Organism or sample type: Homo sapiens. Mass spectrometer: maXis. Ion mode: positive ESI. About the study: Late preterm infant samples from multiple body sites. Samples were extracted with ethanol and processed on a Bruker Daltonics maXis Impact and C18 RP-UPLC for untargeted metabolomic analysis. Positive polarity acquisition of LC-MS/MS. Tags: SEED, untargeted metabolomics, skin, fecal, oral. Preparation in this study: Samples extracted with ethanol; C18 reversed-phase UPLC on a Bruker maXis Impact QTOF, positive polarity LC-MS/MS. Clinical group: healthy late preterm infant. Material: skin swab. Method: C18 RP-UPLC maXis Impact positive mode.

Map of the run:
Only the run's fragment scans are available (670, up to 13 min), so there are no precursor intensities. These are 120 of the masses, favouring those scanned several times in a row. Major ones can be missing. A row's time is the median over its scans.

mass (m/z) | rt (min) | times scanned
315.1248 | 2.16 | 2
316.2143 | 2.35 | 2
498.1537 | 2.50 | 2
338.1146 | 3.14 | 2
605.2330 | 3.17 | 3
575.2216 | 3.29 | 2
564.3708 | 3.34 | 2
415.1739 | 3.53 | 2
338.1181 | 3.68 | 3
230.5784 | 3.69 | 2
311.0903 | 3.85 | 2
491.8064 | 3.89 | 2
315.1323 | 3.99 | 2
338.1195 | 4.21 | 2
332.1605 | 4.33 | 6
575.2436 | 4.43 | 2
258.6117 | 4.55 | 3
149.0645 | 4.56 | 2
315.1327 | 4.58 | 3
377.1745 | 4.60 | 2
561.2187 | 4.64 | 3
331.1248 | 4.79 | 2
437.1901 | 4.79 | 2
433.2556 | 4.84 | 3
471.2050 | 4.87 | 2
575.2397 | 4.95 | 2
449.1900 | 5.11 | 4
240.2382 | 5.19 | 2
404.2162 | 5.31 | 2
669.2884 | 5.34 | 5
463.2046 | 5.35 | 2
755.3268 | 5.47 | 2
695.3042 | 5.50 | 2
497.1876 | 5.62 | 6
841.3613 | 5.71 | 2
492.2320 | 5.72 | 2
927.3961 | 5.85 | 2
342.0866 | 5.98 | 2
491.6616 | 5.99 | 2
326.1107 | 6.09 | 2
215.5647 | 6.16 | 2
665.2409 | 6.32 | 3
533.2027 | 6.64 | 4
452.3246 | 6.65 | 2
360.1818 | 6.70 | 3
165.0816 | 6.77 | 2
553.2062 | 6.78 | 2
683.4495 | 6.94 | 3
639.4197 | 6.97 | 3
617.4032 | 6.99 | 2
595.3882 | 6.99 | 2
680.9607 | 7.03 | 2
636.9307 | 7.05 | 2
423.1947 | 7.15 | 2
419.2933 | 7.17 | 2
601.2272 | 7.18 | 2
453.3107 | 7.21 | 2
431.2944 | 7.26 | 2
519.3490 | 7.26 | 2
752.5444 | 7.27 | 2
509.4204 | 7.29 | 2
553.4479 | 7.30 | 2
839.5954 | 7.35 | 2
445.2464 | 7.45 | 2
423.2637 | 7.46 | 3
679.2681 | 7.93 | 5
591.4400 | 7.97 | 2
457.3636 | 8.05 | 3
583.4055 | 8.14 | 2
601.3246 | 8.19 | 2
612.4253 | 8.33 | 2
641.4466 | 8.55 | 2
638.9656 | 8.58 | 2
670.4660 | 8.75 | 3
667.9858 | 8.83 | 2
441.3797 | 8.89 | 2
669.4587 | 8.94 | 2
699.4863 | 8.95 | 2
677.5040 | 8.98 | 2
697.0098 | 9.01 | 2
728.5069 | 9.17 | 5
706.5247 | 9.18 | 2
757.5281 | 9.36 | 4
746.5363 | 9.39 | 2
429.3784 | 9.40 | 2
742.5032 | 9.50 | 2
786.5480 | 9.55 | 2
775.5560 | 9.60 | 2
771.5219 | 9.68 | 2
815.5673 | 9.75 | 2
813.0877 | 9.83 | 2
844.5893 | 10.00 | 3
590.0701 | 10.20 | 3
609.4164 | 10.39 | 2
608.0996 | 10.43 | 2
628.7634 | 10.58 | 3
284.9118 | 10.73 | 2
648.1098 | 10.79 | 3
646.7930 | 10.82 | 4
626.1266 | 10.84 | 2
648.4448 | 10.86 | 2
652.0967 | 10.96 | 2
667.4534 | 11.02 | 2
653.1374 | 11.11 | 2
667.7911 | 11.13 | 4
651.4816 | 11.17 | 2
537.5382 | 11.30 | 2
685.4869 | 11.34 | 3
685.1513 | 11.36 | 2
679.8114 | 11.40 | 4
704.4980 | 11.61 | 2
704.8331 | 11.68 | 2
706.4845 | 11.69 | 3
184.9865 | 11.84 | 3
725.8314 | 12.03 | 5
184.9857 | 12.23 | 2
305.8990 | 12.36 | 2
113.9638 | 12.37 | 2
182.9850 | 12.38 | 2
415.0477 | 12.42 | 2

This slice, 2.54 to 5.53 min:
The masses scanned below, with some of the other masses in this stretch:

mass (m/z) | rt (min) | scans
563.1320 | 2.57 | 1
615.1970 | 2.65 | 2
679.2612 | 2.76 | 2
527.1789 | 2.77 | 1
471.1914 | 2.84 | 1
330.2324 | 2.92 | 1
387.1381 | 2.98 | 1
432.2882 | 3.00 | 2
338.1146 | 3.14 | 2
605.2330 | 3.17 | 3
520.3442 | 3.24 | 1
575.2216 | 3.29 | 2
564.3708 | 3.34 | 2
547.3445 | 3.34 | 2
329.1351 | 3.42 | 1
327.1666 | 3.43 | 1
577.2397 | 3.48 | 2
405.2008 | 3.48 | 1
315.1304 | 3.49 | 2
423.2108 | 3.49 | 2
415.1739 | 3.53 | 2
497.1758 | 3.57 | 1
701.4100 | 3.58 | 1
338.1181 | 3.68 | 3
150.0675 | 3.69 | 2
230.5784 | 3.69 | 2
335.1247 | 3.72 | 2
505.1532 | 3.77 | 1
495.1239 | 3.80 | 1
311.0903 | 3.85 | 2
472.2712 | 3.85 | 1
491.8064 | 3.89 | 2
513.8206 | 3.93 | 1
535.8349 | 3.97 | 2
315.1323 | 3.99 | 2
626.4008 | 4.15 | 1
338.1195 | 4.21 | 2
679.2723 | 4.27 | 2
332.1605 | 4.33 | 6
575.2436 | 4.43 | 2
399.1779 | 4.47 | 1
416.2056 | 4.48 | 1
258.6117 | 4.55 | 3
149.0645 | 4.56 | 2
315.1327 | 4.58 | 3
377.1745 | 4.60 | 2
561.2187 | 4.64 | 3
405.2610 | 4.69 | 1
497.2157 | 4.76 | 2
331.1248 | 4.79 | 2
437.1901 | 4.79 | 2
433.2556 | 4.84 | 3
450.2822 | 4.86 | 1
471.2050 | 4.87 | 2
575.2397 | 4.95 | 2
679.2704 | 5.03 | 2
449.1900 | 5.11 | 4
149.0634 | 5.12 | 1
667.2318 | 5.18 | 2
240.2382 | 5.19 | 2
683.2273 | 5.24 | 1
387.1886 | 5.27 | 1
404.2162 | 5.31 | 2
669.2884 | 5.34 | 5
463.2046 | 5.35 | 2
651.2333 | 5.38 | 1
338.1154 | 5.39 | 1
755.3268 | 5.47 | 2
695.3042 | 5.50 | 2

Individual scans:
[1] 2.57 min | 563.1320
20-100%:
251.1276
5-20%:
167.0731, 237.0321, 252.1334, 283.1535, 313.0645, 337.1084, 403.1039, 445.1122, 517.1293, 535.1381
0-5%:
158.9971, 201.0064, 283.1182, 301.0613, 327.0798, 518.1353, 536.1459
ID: Losses from the precursor: CH2O2 to 517.1293. Ranked ion formulas (unconfirmed): C28H23N2O11+, score 0.13. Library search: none.

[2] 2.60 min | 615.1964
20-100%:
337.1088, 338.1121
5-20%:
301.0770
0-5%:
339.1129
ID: Best ion formula, uncertain: C26H40NaO11S2+. This ion alone may not settle the call.

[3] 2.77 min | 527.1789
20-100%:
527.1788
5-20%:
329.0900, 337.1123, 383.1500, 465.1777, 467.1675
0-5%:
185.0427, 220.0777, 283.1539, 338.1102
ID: C22H32NaO13+; most likely C22H32O13 as [M+Na]+. No structure assigned. Class: Saccharolipids. This scan alone may not settle the call.
Annotated peaks: 329.0900 C14H17O9+ | 465.1777 C21H30NaO10+ (loss of CH2O3) | 527.1788 precursor
Structure candidates for C22H32O13 [M+Na]+, most likely first: 0.15 COc1cc(CC(O)CO)ccc1OC1OC(COC(=O)CC(C)(O)CC(=O)O)C(O)C(O)C1O (in silico) | 0.85 none of these

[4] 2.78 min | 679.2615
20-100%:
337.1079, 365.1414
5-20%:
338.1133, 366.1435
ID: Ranked ion formulas (unconfirmed): C33H43O15+, score 0.43. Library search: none.

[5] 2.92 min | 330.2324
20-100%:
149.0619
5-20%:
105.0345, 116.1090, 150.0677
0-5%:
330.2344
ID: Low-mass fragments fit 116.1090 C6H14NO+. Ranked ion formulas (unconfirmed): C16H33N3O2P+, score 0.13. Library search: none.

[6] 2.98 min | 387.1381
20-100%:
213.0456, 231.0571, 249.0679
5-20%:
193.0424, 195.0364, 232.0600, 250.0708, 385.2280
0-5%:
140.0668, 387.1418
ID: Likely metal adduct ion.

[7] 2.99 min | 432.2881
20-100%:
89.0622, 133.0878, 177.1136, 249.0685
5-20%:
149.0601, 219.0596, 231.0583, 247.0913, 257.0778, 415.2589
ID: Best ion formula, uncertain: C24H38N3O4+. This scan alone may not settle the call.
Annotated peaks: 149.0601 C9H9O2+ | 415.2589 C24H35N2O4+ (loss of NH3)

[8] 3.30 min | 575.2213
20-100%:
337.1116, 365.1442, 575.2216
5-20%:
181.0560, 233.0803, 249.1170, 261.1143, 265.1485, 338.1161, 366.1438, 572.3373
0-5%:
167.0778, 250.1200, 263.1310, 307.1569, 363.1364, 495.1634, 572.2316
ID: Best ion formula, uncertain: C31H36NaO9+. This scan alone may not settle the call.

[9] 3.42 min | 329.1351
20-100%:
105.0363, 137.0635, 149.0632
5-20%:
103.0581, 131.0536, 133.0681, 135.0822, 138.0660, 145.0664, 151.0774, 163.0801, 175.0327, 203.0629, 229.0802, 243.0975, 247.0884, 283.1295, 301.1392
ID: Best ion formula, uncertain: C19H21O5+. This scan alone may not settle the call. Much of the strong signal is not assigned to this ion.

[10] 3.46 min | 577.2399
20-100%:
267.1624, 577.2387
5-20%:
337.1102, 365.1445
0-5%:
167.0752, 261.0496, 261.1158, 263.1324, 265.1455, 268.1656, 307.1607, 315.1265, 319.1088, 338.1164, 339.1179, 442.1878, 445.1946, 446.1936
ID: Ranked ion formulas (unconfirmed): C27H37N4O8S+, score 0.17; C28H38ClN4O7+, score 0.09. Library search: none.

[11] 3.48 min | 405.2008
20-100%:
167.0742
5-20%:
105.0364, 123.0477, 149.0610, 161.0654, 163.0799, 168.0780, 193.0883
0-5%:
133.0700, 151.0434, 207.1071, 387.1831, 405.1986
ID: Best ion formula, uncertain: C21H29N2O6+. This ion alone may not settle the call.
Annotated peaks: 149.0610 C9H9O2+ | 405.1986 precursor

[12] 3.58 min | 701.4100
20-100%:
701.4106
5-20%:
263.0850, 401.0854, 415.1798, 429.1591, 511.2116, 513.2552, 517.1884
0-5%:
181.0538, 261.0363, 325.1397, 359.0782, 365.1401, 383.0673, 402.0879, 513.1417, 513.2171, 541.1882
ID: Ranked ion formulas (unconfirmed): C41H54FN4O5+, score 0.28. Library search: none.

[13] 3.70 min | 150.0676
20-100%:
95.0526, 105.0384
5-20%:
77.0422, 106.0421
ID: Best ion formula, uncertain: C7H8N3O+. This scan alone may not settle the call. Much of the strong signal is not assigned to this ion.

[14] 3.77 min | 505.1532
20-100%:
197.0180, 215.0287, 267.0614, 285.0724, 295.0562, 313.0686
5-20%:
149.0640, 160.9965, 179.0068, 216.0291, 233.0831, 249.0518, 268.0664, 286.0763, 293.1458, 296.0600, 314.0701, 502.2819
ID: Probably not a sample metabolite as such: iron adduct ion, FeC17H34N2O10Na+.

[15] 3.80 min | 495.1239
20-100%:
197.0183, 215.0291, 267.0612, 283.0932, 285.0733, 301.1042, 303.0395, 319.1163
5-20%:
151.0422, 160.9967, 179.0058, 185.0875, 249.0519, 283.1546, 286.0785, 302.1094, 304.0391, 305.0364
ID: Ranked ion formulas (unconfirmed): C21H23N2O12+, score 0.13. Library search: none.

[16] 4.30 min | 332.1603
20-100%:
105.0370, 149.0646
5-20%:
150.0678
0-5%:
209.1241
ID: Best ion formula, uncertain: C16H27ClNO4+. This scan alone may not settle the call. Much of the strong signal is not assigned to this ion.

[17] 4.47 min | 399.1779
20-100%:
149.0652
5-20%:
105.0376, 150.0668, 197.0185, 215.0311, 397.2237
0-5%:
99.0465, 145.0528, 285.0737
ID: Best ion formula, uncertain: C23H27O6+. This scan alone may not settle the call. Much of the strong signal is not assigned to this ion.

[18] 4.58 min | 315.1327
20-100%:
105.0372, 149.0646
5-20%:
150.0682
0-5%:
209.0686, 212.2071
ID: Best ion formula, uncertain: C17H19N2O4+. This scan alone may not settle the call. Much of the strong signal is not assigned to this ion.

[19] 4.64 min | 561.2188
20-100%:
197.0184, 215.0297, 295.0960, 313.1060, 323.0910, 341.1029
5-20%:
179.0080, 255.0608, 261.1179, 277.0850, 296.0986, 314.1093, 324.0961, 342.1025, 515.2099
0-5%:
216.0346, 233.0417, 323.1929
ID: Ranked ion formulas (unconfirmed): C26H33N4O10+, score 0.08. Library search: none.

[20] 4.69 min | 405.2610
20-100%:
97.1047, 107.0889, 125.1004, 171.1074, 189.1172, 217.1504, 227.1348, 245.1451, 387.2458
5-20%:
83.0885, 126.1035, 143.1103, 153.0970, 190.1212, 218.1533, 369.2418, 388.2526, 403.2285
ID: Best ion formula, uncertain: C24H37O5+. This scan alone may not settle the call. Much of the strong signal is not assigned to this ion.

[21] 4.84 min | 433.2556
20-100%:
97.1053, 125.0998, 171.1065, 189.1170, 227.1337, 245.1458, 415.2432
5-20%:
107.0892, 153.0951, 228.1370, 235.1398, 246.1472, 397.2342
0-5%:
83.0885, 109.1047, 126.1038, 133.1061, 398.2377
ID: Losses from the precursor: H2O to 415.2432, 2 H2O to 397.2342. Formula: undetermined. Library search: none.

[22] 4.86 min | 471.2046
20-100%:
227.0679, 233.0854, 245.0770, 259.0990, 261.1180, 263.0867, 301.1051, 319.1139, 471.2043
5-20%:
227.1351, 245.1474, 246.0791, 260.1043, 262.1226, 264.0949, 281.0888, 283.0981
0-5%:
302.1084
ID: Best ion formula, uncertain: C24H32NaO8+. This scan alone may not settle the call.
Annotated peaks: 227.0679 C12H12NaO3+ | 245.0770 C12H14NaO4+ | 259.0990 C15H15O4+ | 263.0867 C12H16NaO5+ | 283.0981 C17H15O4+ | 319.1139 C15H20NaO6+ | 471.2043 precursor

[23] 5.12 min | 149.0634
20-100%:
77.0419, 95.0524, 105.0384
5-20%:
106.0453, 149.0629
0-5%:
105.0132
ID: Ranked ion formulas (unconfirmed): C6H13O2S+, score 0.10. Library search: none.

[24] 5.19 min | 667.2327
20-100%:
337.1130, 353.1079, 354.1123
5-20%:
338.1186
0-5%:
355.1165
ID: Ranked ion formulas (unconfirmed): C25H39N4O17+, score 0.10. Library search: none.

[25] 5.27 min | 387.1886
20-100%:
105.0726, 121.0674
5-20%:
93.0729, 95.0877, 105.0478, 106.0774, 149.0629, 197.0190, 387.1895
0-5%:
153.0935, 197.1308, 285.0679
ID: Best ion formula, uncertain: C19H28N2NaO5+. This ion alone may not settle the call. Much of the strong signal is not assigned to this ion.

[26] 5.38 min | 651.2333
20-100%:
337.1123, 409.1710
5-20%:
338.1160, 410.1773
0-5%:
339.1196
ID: Ranked ion formulas (unconfirmed): C31H39O15+, score 0.28. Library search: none.

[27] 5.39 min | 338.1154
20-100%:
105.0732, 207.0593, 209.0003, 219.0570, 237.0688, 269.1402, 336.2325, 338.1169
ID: Best ion formula, uncertain: C16H15F2N5Na+. This scan alone may not settle the call.

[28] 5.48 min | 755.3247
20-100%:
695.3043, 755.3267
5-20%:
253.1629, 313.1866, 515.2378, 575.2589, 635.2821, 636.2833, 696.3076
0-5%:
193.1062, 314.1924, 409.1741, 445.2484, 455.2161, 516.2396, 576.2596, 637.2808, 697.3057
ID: Losses from the precursor: C2H4O2 to 695.3043, C6H12O6 to 575.2589. Formula: undetermined. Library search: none.

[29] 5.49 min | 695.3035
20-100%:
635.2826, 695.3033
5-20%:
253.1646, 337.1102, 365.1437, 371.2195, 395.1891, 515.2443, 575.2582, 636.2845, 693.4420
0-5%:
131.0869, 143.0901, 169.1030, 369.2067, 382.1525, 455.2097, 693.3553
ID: Losses from the precursor: C2H4O2 to 635.2826, C6H12O6 to 515.2443. Ranked ion formulas (unconfirmed): C36H48NaO12+, score 0.09. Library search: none.

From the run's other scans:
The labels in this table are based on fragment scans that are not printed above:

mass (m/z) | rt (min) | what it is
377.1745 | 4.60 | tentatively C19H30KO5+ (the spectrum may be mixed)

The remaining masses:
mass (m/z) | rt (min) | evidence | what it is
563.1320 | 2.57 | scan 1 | not assigned
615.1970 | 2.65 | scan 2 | tentatively C26H40NaO11S2+
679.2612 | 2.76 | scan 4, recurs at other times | not assigned (perhaps background, or a peak's tail)
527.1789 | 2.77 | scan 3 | probably C22H32O13 [M+Na]+
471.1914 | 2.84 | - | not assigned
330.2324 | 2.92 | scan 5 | not assigned
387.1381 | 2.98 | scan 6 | probably a metal adduct ion
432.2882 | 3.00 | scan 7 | tentatively C24H38N3O4+
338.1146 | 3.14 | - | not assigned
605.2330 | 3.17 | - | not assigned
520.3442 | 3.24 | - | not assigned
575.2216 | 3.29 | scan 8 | tentatively C31H36NaO9+
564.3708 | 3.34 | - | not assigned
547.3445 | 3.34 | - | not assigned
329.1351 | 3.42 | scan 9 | tentatively C19H21O5+ (the spectrum may be mixed)
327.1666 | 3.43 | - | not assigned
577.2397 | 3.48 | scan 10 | not assigned
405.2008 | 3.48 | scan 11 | tentatively C21H29N2O6+
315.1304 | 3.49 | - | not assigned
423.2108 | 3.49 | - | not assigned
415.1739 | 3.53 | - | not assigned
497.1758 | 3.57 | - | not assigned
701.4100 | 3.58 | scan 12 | not assigned
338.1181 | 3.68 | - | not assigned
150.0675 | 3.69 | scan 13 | tentatively C7H8N3O+ (the spectrum may be mixed)
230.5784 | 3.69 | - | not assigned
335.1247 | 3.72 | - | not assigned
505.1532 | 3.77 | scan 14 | probably an iron adduct ion
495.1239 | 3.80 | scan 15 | not assigned
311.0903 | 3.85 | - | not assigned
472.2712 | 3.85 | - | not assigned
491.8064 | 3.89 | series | probably a PEG-type polymer or detergent, in a series 44.026 Da apart in neutral mass
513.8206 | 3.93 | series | probably a PEG-type polymer or detergent, in a series 44.026 Da apart in neutral mass
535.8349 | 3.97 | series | probably a PEG-type polymer or detergent, in a series 44.026 Da apart in neutral mass
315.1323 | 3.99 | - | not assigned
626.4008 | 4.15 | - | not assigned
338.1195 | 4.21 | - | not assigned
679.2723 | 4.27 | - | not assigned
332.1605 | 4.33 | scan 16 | tentatively C16H27ClNO4+ (the spectrum may be mixed)
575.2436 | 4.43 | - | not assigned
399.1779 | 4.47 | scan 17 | tentatively C23H27O6+ (the spectrum may be mixed)
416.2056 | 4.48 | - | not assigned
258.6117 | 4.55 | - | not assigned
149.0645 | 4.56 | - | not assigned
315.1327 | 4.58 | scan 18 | tentatively C17H19N2O4+ (the spectrum may be mixed)
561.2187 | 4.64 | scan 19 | not assigned
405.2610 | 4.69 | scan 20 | tentatively C24H37O5+ (the spectrum may be mixed)
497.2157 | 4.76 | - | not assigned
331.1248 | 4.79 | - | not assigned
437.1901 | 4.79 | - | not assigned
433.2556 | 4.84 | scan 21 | not assigned
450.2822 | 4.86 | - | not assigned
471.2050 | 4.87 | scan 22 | tentatively C24H32NaO8+
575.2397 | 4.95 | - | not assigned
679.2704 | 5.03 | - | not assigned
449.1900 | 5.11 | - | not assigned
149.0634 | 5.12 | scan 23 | not assigned
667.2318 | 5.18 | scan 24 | not assigned
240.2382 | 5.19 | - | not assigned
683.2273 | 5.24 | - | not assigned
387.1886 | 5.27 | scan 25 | tentatively C19H28N2NaO5+ (the spectrum may be mixed)
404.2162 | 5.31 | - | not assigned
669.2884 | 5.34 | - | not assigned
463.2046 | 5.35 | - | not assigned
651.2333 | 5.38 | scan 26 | not assigned
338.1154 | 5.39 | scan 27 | tentatively C16H15F2N5Na+
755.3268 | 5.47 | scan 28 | not assigned
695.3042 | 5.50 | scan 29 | not assigned